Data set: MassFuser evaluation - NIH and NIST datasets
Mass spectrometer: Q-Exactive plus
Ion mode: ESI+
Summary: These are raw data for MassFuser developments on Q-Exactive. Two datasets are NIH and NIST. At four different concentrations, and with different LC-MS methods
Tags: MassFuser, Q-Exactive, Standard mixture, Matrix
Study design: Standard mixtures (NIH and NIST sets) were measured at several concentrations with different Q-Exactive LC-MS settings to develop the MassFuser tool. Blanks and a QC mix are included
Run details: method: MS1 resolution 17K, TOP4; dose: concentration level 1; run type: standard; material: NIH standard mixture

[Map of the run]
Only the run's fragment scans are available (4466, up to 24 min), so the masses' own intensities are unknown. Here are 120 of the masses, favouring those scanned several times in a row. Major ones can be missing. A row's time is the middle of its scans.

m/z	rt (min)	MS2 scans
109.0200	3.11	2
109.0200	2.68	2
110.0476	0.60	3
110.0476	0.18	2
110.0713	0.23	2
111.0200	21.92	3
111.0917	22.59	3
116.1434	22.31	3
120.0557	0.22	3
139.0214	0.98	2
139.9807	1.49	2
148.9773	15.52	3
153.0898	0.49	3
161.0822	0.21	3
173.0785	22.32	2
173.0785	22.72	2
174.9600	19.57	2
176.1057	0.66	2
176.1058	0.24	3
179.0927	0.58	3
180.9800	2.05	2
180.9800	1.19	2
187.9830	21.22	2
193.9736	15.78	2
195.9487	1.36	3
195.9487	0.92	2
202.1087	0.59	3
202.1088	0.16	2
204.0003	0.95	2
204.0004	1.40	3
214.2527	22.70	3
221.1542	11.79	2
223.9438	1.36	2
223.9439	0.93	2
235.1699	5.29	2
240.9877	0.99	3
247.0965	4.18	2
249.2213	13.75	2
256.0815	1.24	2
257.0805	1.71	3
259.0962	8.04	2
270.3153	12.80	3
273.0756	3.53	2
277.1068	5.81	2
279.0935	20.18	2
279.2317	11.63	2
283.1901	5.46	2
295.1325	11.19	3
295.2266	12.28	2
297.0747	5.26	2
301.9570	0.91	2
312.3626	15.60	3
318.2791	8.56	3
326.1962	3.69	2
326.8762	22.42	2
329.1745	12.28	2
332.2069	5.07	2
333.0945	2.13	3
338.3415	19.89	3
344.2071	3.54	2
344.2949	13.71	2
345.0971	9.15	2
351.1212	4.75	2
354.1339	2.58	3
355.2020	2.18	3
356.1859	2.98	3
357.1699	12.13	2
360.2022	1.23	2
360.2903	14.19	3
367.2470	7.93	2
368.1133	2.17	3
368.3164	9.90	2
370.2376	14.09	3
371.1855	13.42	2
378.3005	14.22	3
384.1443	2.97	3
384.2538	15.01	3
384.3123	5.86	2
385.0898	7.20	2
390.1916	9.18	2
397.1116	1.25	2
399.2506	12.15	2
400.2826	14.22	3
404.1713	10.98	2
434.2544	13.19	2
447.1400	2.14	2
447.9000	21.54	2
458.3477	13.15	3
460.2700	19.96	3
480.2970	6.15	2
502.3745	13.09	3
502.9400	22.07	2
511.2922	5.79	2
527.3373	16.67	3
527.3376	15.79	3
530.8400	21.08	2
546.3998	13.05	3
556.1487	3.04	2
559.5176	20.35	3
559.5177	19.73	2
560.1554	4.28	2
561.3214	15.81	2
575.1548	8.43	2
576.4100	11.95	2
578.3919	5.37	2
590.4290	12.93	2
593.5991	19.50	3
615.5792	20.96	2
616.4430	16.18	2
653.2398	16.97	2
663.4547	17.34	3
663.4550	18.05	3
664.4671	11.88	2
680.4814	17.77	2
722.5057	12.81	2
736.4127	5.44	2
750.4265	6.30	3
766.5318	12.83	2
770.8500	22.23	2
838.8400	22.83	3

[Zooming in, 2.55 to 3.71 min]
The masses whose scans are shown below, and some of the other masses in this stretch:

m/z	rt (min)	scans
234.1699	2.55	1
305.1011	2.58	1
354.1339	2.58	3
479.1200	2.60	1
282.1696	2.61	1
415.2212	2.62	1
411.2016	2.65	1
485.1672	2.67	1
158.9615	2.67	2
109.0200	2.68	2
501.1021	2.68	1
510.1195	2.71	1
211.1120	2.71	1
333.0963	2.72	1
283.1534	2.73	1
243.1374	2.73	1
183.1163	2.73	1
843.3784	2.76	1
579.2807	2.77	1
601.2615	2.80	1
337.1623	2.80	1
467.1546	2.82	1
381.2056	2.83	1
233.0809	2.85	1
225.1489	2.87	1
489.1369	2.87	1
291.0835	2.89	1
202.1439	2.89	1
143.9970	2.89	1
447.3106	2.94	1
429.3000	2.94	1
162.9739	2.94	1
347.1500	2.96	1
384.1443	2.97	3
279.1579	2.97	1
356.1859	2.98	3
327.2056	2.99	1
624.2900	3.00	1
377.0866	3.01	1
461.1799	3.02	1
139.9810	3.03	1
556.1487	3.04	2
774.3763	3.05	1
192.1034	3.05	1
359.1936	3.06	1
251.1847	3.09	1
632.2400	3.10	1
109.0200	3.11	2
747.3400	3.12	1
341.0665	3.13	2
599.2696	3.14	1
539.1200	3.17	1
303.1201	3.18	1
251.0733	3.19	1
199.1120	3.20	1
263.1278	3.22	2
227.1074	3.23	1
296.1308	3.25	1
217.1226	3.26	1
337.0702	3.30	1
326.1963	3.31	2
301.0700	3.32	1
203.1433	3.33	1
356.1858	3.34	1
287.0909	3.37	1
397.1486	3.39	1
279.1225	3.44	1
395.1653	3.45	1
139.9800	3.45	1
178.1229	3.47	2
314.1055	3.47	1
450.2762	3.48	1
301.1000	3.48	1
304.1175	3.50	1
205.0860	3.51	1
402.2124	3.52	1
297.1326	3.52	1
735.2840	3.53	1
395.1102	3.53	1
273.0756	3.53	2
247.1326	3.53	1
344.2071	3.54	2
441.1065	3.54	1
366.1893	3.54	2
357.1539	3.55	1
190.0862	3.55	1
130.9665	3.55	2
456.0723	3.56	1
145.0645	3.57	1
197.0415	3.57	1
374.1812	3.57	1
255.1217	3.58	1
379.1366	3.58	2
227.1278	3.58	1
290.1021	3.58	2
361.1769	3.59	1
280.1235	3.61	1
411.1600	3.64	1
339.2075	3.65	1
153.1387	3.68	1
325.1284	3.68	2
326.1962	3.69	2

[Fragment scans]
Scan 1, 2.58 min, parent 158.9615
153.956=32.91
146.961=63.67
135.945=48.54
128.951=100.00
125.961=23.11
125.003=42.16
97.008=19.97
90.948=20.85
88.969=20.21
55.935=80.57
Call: Reads as salt cluster ion.

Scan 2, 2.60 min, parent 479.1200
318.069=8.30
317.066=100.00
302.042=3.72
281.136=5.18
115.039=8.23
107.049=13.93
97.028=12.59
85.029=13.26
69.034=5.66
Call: Isorhamnetin-3-O-glucoside, C22H22O12, [M+H]+, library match (level 2). SMILES COc1cc(-c2oc3cc(O)cc(O)c3c(=O)c2OC2OC(CO)C(O)C(O)C2O)ccc1O Regioisomers cannot be ruled out by MS2. Compound class: Phenylpropanoids and polyketides > Flavonoids.
Assigned peaks:
  317.066 C16H13O7+ loss of C6H10O5
  97.028 C5H5O2+
  85.029 C4H5O2+
  69.034 C4H5O+

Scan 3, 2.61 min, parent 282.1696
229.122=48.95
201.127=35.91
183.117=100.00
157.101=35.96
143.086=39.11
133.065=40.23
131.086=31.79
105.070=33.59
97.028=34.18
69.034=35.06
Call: Ion C15H24NO4+, likely [M+NH4]+ of C15H20O4; structure open. Class: Prenol lipids.
Assigned peaks:
  229.122 C15H17O2+ loss of 2 H2O + NH3
  201.127 C14H17O+
  183.117 C14H15+
  157.101 C12H13+
  143.086 C11H11+
  133.065 C9H9O+ loss of C6H15NO3
  131.086 C10H11+ loss of C5H13NO4
  105.070 C8H9+ loss of C7H15NO4
  97.028 C5H5O2+ loss of C10H19NO2
  69.034 C4H5O+

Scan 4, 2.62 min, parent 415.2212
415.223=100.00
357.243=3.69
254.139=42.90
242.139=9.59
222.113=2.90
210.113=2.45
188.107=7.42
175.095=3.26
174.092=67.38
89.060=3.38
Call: Formula C23H30N2O5, ion [M+H]+. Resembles Methyle reserpate (c1cc(OC)cc2[nH]c3c(c12)CCN1CC2CC(O)C(OC)C(C(=O)OC)C2CC31) but not peak for peak; possibly an isomer. Class: Alkaloids and derivatives > Yohimbine alkaloids.
Assigned peaks:
  415.223 C23H31N2O5+ (precursor)
  254.139 C13H20NO4+ loss of C10H11NO
  242.139 C12H20NO4+ loss of C11H11NO
  222.113 C12H16NO3+ loss of C11H15NO2
  210.113 C11H16NO3+
  188.107 C12H14NO+
  174.092 C11H12NO+

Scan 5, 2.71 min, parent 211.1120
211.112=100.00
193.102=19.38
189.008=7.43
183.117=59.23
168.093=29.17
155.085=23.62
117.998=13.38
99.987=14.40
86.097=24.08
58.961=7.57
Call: Neutral losses: H2O to 193.102, CO to 183.117. Fragments with one fitting formula: 155.085 C12H11+, 86.097 C5H12N+.

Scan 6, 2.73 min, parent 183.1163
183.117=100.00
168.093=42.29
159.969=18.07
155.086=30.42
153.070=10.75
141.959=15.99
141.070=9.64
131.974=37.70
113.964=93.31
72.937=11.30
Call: Ion formula C14H15+; adduct and structure open. May be an in-source fragment.

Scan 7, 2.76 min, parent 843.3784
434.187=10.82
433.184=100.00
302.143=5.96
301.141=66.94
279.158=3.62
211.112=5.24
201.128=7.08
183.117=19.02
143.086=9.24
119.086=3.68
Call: Tentative composition C42H60NaO16+. This ion alone may not settle the call.
Assigned peaks:
  433.184 C21H30NaO8+
  301.141 C16H22NaO4+
  211.112 C15H15O+
  201.128 C14H17O+
  183.117 C14H15+
  143.086 C11H11+

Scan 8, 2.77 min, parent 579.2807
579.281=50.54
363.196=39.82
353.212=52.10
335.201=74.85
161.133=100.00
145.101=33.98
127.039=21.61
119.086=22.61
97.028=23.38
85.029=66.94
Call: Likely Hellebrigenin glucoside, CC12CCC3C(CCC4(O)CC(OC5OC(CO)C(O)C(O)C5O)CCC34C=O)C1(O)CCC2c1ccc(=O)oc1 or a close isomer (C30H42O11, [M+H]+). Class: Steroids and steroid derivatives.
Candidates for C30H42O11 [M+H]+, with the chance of each:
  Hellebrigenin glucoside, CC12CCC3C(CCC4(O)CC(OC5OC(CO)C(O)C(O)C5O)CCC34C=O)C1(O)CCC2c1ccc(=O)oc1 0.18
  CC12CCC3C(CCC4CC(OC5OC(CO)C(O)C(O)C5O)CCC43C=O)C1(O)CC(O)C2c1ccc(=O)oc1 0.04
  other 0.78
Assigned peaks:
  579.281 C30H43O11+ (precursor)
  353.212 C23H29O3+
  335.201 C23H27O2+
  161.133 C12H17+
  145.101 C11H13+
  127.039 C6H7O3+
  119.086 C9H11+
  97.028 C5H5O2+
  85.029 C4H5O2+

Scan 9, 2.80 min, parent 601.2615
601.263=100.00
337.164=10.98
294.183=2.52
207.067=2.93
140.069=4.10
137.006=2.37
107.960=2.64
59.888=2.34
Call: Comes out with scan 8, and together they fit one molecule, C30H42O11, as [M+H]+ there and [M+Na]+ here. That would make the ion C30H42NaO11+.

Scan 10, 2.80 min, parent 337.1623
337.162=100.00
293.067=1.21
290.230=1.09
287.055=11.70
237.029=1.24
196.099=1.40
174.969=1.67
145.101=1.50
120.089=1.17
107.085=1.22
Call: Fragments with one fitting formula: 145.101 C11H13+, 107.085 C8H11+.

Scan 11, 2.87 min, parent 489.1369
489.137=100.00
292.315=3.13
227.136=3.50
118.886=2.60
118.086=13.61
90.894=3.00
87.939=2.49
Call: Ion formula C22H26NaO11+; adduct and structure open. This ion alone may not settle the call.

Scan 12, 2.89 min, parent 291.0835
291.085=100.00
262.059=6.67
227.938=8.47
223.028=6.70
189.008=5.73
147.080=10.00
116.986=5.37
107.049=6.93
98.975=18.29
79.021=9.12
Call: Tentative composition C13H16NaO6+. This ion alone may not settle the call.

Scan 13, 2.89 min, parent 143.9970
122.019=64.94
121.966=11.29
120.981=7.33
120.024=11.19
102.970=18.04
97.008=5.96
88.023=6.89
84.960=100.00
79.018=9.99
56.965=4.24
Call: Reads as inorganic or metal-containing ion. A better scan would help confirm this.

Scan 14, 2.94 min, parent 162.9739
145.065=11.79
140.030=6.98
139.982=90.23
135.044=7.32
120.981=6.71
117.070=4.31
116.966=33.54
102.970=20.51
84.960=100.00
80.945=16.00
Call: Reads as inorganic or metal-containing ion.

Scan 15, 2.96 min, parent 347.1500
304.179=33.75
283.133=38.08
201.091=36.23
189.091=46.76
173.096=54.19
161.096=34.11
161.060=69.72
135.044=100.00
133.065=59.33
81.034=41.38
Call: Tentative composition C19H23O6+.
Assigned peaks:
  283.133 C18H19O3+ loss of CH2O2 + H2O
  201.091 C13H13O2+ loss of C6H10O4
  189.091 C12H13O2+ loss of C7H10O4
  173.096 C12H13O+ loss of C7H10O5
  161.096 C11H13O+ loss of C8H10O5
  161.060 C10H9O2+ loss of C9H14O4
  135.044 C8H7O2+
  133.065 C9H9O+
  81.034 C5H5O+

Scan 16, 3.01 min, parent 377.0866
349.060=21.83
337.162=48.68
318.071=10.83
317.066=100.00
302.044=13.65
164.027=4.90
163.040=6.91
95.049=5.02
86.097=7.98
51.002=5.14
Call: Tentative composition C18H17O9+.
Candidates for C18H16O9 [M+H]+, with the chance of each:
  limnophilaspiroketone, COC(=O)C1(O)C(OC)=C(OC)C(=O)C12OC(c1ccc(O)cc1)=CC2=O 0.16
  other 0.84
Assigned peaks:
  317.066 C16H13O7+ loss of C2H4O2
  302.044 C15H10O7+•
  95.049 C6H7O+

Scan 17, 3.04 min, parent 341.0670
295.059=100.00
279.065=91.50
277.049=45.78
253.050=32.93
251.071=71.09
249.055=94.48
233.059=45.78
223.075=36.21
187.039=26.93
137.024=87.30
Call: Ion formula C18H13O7+; adduct and structure open.
Assigned peaks:
  295.059 C17H11O5+ loss of CH2O2
  279.065 C17H11O4+ loss of CH2O3
  277.049 C17H9O4+ loss of CH2O2 + H2O
  253.050 C15H9O4+ loss of C3H4O3
  251.071 C16H11O3+ loss of C2H2O4
  249.055 C16H9O3+ loss of C2H4O4
  233.059 C16H9O2+ loss of C2H4O5
  223.075 C15H11O2+ loss of C3H2O5
  187.039 C11H7O3+ loss of C7H6O4
  137.024 C7H5O3+

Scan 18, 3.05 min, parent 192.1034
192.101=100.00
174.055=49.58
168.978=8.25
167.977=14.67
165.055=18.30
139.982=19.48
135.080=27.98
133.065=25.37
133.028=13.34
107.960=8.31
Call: Unassigned.

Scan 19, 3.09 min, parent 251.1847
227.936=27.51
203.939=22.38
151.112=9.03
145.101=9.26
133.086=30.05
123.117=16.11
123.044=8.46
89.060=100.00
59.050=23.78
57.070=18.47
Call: Fragments with one fitting formula: 133.086 C6H13O3+, 123.117 C9H15+, 89.060 C4H9O2+, 59.050 C3H7O+, 57.070 C4H9+. Ranked ion formulas (unconfirmed): C12H27O5+ 0.29. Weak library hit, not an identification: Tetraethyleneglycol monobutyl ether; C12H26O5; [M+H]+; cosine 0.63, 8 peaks. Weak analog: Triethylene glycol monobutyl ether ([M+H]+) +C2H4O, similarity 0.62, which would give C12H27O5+.

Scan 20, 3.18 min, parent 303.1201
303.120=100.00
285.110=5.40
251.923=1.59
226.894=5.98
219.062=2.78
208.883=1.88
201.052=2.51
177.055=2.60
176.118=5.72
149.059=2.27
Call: Ion C15H20NaO5+, likely [M+Na]+ of C15H20O5; structure open.
Assigned peaks:
  303.120 C15H20NaO5+ (precursor)
  285.110 C15H18NaO4+ loss of H2O
  219.062 C10H12NaO4+ loss of C5H8O
  201.052 C10H10NaO3+ loss of C5H10O2
  177.055 C10H9O3+ loss of C5H11NaO2
  149.059 C9H9O2+ loss of C6H11NaO3

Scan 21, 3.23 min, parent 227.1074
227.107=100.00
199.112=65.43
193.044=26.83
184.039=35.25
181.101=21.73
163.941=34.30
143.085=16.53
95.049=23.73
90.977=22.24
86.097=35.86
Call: Neutral losses: CO to 199.112, CH2O2 to 181.101. Fragments with one fitting formula: 143.085 C11H11+, 95.049 C6H7O+, 86.097 C5H12N+.

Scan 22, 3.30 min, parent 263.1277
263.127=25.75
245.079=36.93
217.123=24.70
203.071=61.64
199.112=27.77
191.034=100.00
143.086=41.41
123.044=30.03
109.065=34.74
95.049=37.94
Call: Ion formula C15H19O4+; adduct and structure open.
Assigned peaks:
  263.127 C15H19O4+ (precursor)
  217.123 C14H17O2+ loss of CH2O2
  203.071 C12H11O3+ loss of C3H8O
  199.112 C14H15O+ loss of CH2O2 + H2O
  191.034 C10H7O4+ loss of C5H12
  143.086 C11H11+ loss of C4H8O4
  123.044 C7H7O2+ loss of C8H12O2
  109.065 C7H9O+ loss of C8H10O3
  95.049 C6H7O+ loss of C9H12O3

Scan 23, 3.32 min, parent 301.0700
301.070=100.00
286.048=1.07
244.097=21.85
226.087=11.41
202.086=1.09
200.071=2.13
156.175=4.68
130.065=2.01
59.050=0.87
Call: Tentative composition C16H13O6+. A better scan would help confirm this.

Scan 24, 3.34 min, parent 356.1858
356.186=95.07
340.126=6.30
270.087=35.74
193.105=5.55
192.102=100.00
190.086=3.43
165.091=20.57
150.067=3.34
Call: Ion formula C21H26NO4+; adduct and structure open.
Assigned peaks:
  356.186 C21H26NO4+ (precursor)
  192.102 C11H14NO2+ loss of C10H12O2
  165.091 C10H13O2+ loss of C11H13NO2

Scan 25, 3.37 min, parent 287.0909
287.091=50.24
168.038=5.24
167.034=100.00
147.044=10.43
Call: Ion C16H15O5+, likely [M+H]+ of C16H14O5; structure open.
Candidates for C16H14O5 [M+H]+, with the chance of each:
  Sakuranetin, COc1cc(O)c2c(c1)OC(c1ccc(O)cc1)CC2=O 0.32
  Poriol, Cc1c(O)cc2c(c1O)C(=O)CC(c1ccc(O)cc1)O2 0.10
  Helichrysetin, COc1cc(O)cc(O)c1C(=O)C=Cc1ccc(O)cc1 0.05
  other 0.53
Assigned peaks:
  287.091 C16H15O5+ (precursor)
  167.034 C8H7O4+ loss of C8H8O
  147.044 C9H7O2+ loss of C7H8O3

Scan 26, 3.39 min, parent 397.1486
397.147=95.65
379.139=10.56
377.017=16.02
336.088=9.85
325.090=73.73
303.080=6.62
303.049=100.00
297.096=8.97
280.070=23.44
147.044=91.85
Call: Neutral losses: H2O to 379.139. Ranked ion formulas (unconfirmed): C13H26N4O8P+ 0.13.

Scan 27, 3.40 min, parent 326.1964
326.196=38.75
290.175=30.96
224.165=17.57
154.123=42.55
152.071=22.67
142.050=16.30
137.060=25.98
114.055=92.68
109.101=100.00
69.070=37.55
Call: Ion formula C17H28NO5+; adduct and structure open.
Assigned peaks:
  326.196 C17H28NO5+ (precursor)
  290.175 C17H24NO3+ loss of 2 H2O
  224.165 C13H22NO2+ loss of C4H6O3
  154.123 C9H16NO+ loss of C8H12O4
  152.071 C8H10NO2+ loss of C9H18O3
  142.050 C6H8NO3+ loss of C11H20O2
  137.060 C8H9O2+ loss of C9H19NO3
  114.055 C5H8NO2+
  109.101 C8H13+
  69.070 C5H9+

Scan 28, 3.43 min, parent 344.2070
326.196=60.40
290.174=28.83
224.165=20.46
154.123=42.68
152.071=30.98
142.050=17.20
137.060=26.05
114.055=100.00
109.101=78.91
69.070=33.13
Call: Level 2: 3-hydroxy-6-[[(E)-3-hydroxy-2,4-dimethylhept-4-enoyl]amino]-2,4-dimethyl-5-oxohexanoic acid | C17H29NO6 | [M+H]+ | CCC=C(C)C(O)C(C)C(=O)NCC(=O)C(C)C(O)C(C)C(=O)O. Compound class: Hydroxy acids and derivatives.
Assigned peaks:
  326.196 C17H28NO5+ loss of H2O
  290.174 C17H24NO3+ loss of 3 H2O
  224.165 C13H22NO2+ loss of C4H8O4
  154.123 C9H16NO+ loss of C8H14O5
  152.071 C8H10NO2+ loss of C9H20O4
  142.050 C6H8NO3+
  137.060 C8H9O2+
  114.055 C5H8NO2+
  109.101 C8H13+
  69.070 C5H9+ from *C(C)=CCC

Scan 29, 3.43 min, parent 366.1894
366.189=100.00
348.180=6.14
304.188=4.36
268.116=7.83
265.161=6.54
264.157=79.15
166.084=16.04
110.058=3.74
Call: Elutes with scan 28, and the two masses fit one molecule, C17H29NO6, as [M+H]+ there and [M+Na]+ here. [M+Na]+, C17H29NO6, CCC=C(C)C(O)C(C)C(=O)NCC(=O)C(C)C(O)C(C)C(=O)O, 3-hydroxy-6-[[(E)-3-hydroxy-2,4-dimethylhept-4-enoyl]amino]-2,4-dimethyl-5-oxohexanoic acid [level 2] Isomers are not excluded. (Organic acids and derivatives / Hydroxy acids and derivatives).
Assigned peaks:
  366.189 C17H29NNaO6+ (precursor)
  348.180 C17H27NNaO5+ loss of H2O
  268.116 C11H19NNaO5+ loss of C6H10O
  264.157 C13H23NNaO3+ loss of C4H6O3
  166.084 C7H13NNaO2+
  110.058 C4H9NNaO+

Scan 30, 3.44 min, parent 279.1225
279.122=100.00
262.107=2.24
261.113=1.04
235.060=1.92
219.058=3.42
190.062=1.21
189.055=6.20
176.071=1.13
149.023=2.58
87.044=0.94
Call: Tentative composition C15H19O5+.
Assigned peaks:
  279.122 C15H19O5+ (precursor)
  261.113 C15H17O4+ loss of H2O
  235.060 C12H11O5+ loss of C3H8
  189.055 C11H9O3+ loss of C4H10O2
  149.023 C8H5O3+ loss of C7H14O2
  87.044 C4H7O2+ loss of C11H12O3

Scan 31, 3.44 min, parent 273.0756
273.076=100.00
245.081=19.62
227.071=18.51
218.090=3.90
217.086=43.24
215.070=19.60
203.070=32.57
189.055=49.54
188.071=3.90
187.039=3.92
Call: Putatively 7-methoxy-8-(3-methyl-5-oxo-2H-furan-4-yl)chromen-2-one (C15H12O5, [M+H]+): COc1ccc2ccc(=O)oc2c1C1=C(C)COC1=O Regioisomers cannot be ruled out by MS2. Belongs to Coumarins and derivatives.
Assigned peaks:
  273.076 C15H13O5+ (precursor)
  245.081 C14H13O4+ loss of CO
  227.071 C14H11O3+ loss of CH2O2
  217.086 C13H13O3+ loss of C2O2
  215.070 C13H11O3+ loss of C2H2O2
  203.070 C12H11O3+ loss of C3H2O2
  189.055 C11H9O3+ loss of C4H4O2
  187.039 C11H7O3+ loss of C4H6O2

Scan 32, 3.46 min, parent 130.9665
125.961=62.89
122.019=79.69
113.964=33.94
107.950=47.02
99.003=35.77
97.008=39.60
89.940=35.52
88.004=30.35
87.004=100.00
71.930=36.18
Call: Reads as iron adduct ion (FeC2H5NO2+).

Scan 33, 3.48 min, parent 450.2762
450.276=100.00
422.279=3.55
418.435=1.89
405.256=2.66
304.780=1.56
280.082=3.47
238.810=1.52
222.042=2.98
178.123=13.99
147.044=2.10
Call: Neutral losses: CH3NO to 405.256. Ranked ion formulas (unconfirmed): C27H36N3O3+ 0.18.

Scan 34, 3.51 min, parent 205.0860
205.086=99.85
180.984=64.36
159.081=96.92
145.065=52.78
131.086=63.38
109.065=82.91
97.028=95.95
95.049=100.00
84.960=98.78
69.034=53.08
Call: Ion formula C12H13O3+; adduct and structure open.
Assigned peaks:
  205.086 C12H13O3+ (precursor)
  159.081 C11H11O+ loss of CH2O2
  145.065 C10H9O+ loss of C2H4O2
  131.086 C10H11+ loss of C2H2O3
  109.065 C7H9O+ loss of C5H4O2
  97.028 C5H5O2+ loss of C7H8O
  95.049 C6H7O+ loss of C6H6O2
  69.034 C4H5O+ loss of C8H8O2

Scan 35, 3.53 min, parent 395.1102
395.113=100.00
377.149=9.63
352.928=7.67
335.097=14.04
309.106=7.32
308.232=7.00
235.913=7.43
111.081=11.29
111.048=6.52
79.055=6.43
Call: Tentative composition C17H24KO8+. This ion alone may not settle the call.

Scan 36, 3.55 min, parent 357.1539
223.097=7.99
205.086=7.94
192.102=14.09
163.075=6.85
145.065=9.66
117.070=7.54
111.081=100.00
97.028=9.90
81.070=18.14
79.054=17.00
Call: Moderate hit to [(E)-3-acetyloxy-7-hydroxy-6-methoxy-7-(6-oxo-2,3-dihydropyran-2-yl)hept-4-en-2-yl] acetate, COC(C=CC(OC(C)=O)C(C)OC(C)=O)C(O)C1CC=CC(=O)O1; C17H24O8 as [M+H]+. The formula is firmer than the structure. (Carboxylic acids and derivatives).
Assigned peaks:
  223.097 C12H15O4+ loss of C5H10O4
  205.086 C12H13O3+ loss of C5H12O5
  163.075 C10H11O2+ loss of C7H14O6
  145.065 C10H9O+
  117.070 C9H9+
  111.081 C7H11O+
  97.028 C5H5O2+
  81.070 C6H9+
  79.054 C6H7+

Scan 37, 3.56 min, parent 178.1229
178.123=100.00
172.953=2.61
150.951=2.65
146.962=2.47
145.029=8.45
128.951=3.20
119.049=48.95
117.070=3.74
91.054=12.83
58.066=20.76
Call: Ion formula C11H16NO+; adduct and structure open.
Candidates for C11H16NO [M]+, with the chance of each:
  (3-formylphenyl)methyl-trimethylazanium, C[N+](C)(C)Cc1cccc(C=O)c1 0.34
  (2-formylphenyl)methyl-trimethylazanium, C[N+](C)(C)Cc1ccccc1C=O 0.27
  trimethyl(phenacyl)azanium, C[N+](C)(C)CC(=O)c1ccccc1 0.16
  (4-formylphenyl)methyl-trimethylazanium, C[N+](C)(C)Cc1ccc(C=O)cc1 0.04
  other 0.19
Assigned peaks:
  178.123 C11H16NO+ (precursor)
  119.049 C8H7O+ loss of C3H9N
  117.070 C9H9+ loss of C2H7NO
  91.054 C7H7+ loss of C4H9NO
  58.066 C3H8N+ loss of C8H8O

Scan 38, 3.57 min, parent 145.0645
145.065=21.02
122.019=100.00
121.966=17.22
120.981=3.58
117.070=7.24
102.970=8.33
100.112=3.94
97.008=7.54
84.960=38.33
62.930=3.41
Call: Tentative composition C10H9O+. May be an in-source fragment. Some main peaks are unassigned, so the spectrum may be mixed.

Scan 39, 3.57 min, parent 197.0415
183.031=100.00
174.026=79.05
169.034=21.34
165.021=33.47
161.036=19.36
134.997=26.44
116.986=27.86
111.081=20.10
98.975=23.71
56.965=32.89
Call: Unknown.

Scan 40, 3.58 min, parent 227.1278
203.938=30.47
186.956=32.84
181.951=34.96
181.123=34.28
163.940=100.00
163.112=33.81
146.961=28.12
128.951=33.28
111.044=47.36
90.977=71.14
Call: Tentative composition C12H19O4+. Some main peaks are unassigned, so the spectrum may be mixed.

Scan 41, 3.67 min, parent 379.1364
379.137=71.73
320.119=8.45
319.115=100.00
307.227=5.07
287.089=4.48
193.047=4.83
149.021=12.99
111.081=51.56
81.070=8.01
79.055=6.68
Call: Elutes with scan 36, and the two masses fit one molecule, C17H24O8, as [M+H]+ there and [M+Na]+ here. Going by this scan only: [M+Na]+ of C17H24O8, probably COC(C=CC(OC(C)=O)C(C)OC(C)=O)C(O)C1CC=CC(=O)O1.
Candidates for C17H24O8 [M+Na]+, with the chance of each:
  COC(C=CC(OC(C)=O)C(C)OC(C)=O)C(O)C1CC=CC(=O)O1 0.84
  other 0.16
Assigned peaks:
  379.137 C17H24NaO8+ (precursor)
  319.115 C15H20NaO6+ loss of C2H4O2
  287.089 C14H16NaO5+ loss of C3H8O3
  193.047 C8H10NaO4+ loss of C9H14O4
  149.021 C6H6NaO3+
  111.081 C7H11O+
  81.070 C6H9+
  79.055 C6H7+

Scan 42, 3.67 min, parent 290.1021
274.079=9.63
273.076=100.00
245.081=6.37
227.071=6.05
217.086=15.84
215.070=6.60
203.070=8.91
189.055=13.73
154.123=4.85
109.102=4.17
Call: This mass peaks at the same time as that of scan 31, and together they fit one molecule, C15H12O5, as [M+H]+ there and [M+NH4]+ here. The ion is then C15H16NO5+.
Candidates for C15H12O5 [M+NH4]+, with the chance of each:
  7-methoxy-8-(3-methyl-5-oxo-2H-furan-4-yl)chromen-2-one, COc1ccc2ccc(=O)oc2c1C1=C(C)COC1=O 0.39
  7-methoxy-8-(4-methyl-5-oxo-2H-furan-3-yl)chromen-2-one, COc1ccc2ccc(=O)oc2c1C1=C(C)C(=O)OC1 0.18
  7-methoxy-6-(4-methyl-5-oxo-2H-furan-2-yl)chromen-2-one, COc1cc2oc(=O)ccc2cc1C1C=C(C)C(=O)O1 0.04
  other 0.39
Assigned peaks:
  273.076 C15H13O5+ loss of NH3
  245.081 C14H13O4+ loss of CH3NO
  227.071 C14H11O3+ loss of CH5NO2
  217.086 C13H13O3+ loss of C2H3NO2
  215.070 C13H11O3+ loss of C2H5NO2
  203.070 C12H11O3+ loss of C3H5NO2
  189.055 C11H9O3+ loss of C4H7NO2

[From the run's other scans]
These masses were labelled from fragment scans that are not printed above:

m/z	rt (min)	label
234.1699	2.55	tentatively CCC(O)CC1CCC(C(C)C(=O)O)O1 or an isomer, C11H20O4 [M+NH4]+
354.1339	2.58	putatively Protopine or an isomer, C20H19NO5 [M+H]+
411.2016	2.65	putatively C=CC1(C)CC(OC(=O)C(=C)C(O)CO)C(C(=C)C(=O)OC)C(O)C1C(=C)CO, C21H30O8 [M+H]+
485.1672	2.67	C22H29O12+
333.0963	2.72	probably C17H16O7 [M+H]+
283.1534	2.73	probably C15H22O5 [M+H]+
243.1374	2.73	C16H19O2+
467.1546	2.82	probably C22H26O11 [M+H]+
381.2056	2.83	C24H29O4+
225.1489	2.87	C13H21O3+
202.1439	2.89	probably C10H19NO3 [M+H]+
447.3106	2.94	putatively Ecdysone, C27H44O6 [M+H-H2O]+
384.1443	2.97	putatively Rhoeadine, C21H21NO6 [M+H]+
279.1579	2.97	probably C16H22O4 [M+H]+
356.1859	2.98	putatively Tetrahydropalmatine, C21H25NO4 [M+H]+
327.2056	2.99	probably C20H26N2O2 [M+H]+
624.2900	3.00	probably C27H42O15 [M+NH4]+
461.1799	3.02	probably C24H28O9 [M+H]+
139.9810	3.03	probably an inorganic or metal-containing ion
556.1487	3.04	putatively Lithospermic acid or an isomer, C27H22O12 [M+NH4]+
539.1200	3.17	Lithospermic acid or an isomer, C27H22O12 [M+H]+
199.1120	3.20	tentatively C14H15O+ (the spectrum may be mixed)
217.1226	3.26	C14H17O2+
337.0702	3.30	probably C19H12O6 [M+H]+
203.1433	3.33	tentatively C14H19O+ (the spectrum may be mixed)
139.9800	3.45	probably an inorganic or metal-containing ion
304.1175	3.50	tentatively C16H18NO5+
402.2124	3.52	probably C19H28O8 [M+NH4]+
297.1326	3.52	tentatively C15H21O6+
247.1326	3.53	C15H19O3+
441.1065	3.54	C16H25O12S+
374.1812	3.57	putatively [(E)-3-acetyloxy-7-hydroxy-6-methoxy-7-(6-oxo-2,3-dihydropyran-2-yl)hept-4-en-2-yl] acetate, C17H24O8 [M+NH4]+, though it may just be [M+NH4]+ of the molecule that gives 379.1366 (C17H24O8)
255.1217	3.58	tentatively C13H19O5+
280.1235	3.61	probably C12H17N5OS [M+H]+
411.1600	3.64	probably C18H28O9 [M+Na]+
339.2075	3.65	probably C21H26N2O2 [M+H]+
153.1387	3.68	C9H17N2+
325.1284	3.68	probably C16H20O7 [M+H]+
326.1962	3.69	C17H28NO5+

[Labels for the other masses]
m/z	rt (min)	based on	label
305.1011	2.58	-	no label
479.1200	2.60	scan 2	putatively Isorhamnetin-3-O-glucoside or an isomer, C22H22O12 [M+H]+
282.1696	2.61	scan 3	probably C15H20O4 [M+NH4]+
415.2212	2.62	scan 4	tentatively Methyle reserpate or an isomer, C23H30N2O5 [M+H]+
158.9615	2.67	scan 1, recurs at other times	probably a salt cluster ion (perhaps background, or a peak's tail)
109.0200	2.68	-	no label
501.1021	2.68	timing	probably [M+Na]+ of the molecule that gives 479.1200 (putatively Isorhamnetin-3-O-glucoside or an isomer)
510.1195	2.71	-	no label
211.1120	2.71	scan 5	no label
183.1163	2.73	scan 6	probably C14H15+
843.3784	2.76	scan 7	tentatively C42H60NaO16+
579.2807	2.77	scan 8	likely Hellebrigenin glucoside or an isomer, C30H42O11 [M+H]+
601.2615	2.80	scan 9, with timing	probably [M+Na]+ of the molecule that gives 579.2807 (likely Hellebrigenin glucoside or an isomer)
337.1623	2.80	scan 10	no label
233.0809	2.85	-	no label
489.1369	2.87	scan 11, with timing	probably [M+Na]+ of the molecule that gives 467.1546 (C22H26O11)
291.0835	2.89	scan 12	tentatively C13H16NaO6+
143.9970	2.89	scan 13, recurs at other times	probably an inorganic or metal-containing ion (perhaps background, or a peak's tail)
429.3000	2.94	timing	probably [M+H-2H2O]+ of the molecule that gives 447.3106 (putatively Ecdysone)
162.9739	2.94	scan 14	probably an inorganic or metal-containing ion
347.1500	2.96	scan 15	tentatively C19H23O6+
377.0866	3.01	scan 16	tentatively C18H17O9+
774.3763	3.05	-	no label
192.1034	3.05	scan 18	no label
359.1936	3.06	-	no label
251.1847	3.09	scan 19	no label
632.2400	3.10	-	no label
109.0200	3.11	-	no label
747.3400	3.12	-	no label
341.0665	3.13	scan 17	C18H13O7+
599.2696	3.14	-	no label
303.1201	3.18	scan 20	probably C15H20O5 [M+Na]+
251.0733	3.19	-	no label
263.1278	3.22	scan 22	C15H19O4+
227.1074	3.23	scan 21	no label
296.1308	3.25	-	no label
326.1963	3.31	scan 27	C17H28NO5+
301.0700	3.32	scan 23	tentatively C16H13O6+
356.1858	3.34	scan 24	C21H26NO4+
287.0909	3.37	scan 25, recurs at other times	probably C16H14O5 [M+H]+ (perhaps background, or a peak's tail)
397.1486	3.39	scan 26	no label
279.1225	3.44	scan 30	tentatively C15H19O5+
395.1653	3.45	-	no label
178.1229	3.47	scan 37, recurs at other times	C11H16NO+ (perhaps background, or a peak's tail)
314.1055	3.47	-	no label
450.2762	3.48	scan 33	no label
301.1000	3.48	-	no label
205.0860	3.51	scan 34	C12H13O3+
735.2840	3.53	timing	probably [2M+Na]+ of the molecule that gives 379.1366 (C17H24O8)
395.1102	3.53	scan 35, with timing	probably [M+K]+ of the molecule that gives 379.1366 (C17H24O8)
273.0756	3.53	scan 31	putatively 7-methoxy-8-(3-methyl-5-oxo-2H-furan-4-yl)chromen-2-one, C15H12O5 [M+H]+
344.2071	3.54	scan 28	putatively 3-hydroxy-6-[[(E)-3-hydroxy-2,4-dimethylhept-4-enoyl]amino]-2,4-dimethyl-5-oxohexanoic acid, C17H29NO6 [M+H]+
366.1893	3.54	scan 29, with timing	probably [M+Na]+ of the molecule that gives 344.2071 (C17H29NO6)
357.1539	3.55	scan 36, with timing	tentatively [(E)-3-acetyloxy-7-hydroxy-6-methoxy-7-(6-oxo-2,3-dihydropyran-2-yl)hept-4-en-2-yl] acetate or an isomer, C17H24O8 [M+H]+, though it may just be [M+H]+ of the molecule that gives 379.1366 (C17H24O8)
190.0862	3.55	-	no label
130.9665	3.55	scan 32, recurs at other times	probably an iron adduct ion (perhaps background, or a peak's tail)
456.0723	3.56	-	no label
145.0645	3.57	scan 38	tentatively C10H9O+ (the spectrum may be mixed)
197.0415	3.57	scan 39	no label
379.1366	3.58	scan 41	likely COC(C=CC(OC(C)=O)C(C)OC(C)=O)C(O)C1CC=CC(=O)O1, C17H24O8 [M+Na]+
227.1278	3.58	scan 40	tentatively C12H19O4+ (the spectrum may be mixed)
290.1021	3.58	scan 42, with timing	probably [M+NH4]+ of the molecule that gives 273.0756 (C15H12O5)
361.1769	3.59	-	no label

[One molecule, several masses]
- At 2.60 min, 2 masses probably come from one molecule, putatively Isorhamnetin-3-O-glucoside or an isomer (C22H22O12): 479.1200 [M+H]+ and 501.1021 [M+Na]+.
- At 2.77 min, 2 masses probably come from one molecule, likely Hellebrigenin glucoside or an isomer (C30H42O11): 579.2807 [M+H]+ and 601.2615 [M+Na]+.
- At 2.82 min, 2 masses probably come from one molecule, C22H26O11: 467.1546 [M+H]+ and 489.1369 [M+Na]+.
- At 2.94 min, 2 masses probably come from one molecule, putatively Ecdysone (C27H44O6): 447.3106 [M+H-H2O]+ and 429.3000 [M+H-2H2O]+.
- At 3.53 min, 2 masses probably come from one molecule, putatively 7-methoxy-8-(3-methyl-5-oxo-2H-furan-4-yl)chromen-2-one (C15H12O5): 273.0756 [M+H]+ and 290.1021 [M+NH4]+.
- At 3.54 min, 2 masses probably come from one molecule, putatively 3-hydroxy-6-[[(E)-3-hydroxy-2,4-dimethylhept-4-enoyl]amino]-2,4-dimethyl-5-oxohexanoic acid (C17H29NO6): 344.2071 [M+H]+ and 366.1893 [M+Na]+.
- At 3.58 min, 3 masses probably come from one molecule, likely COC(C=CC(OC(C)=O)C(C)OC(C)=O)C(O)C1CC=CC(=O)O1 (C17H24O8): 379.1366 [M+Na]+, 395.1102 [M+K]+ and 735.2840 [2M+Na]+.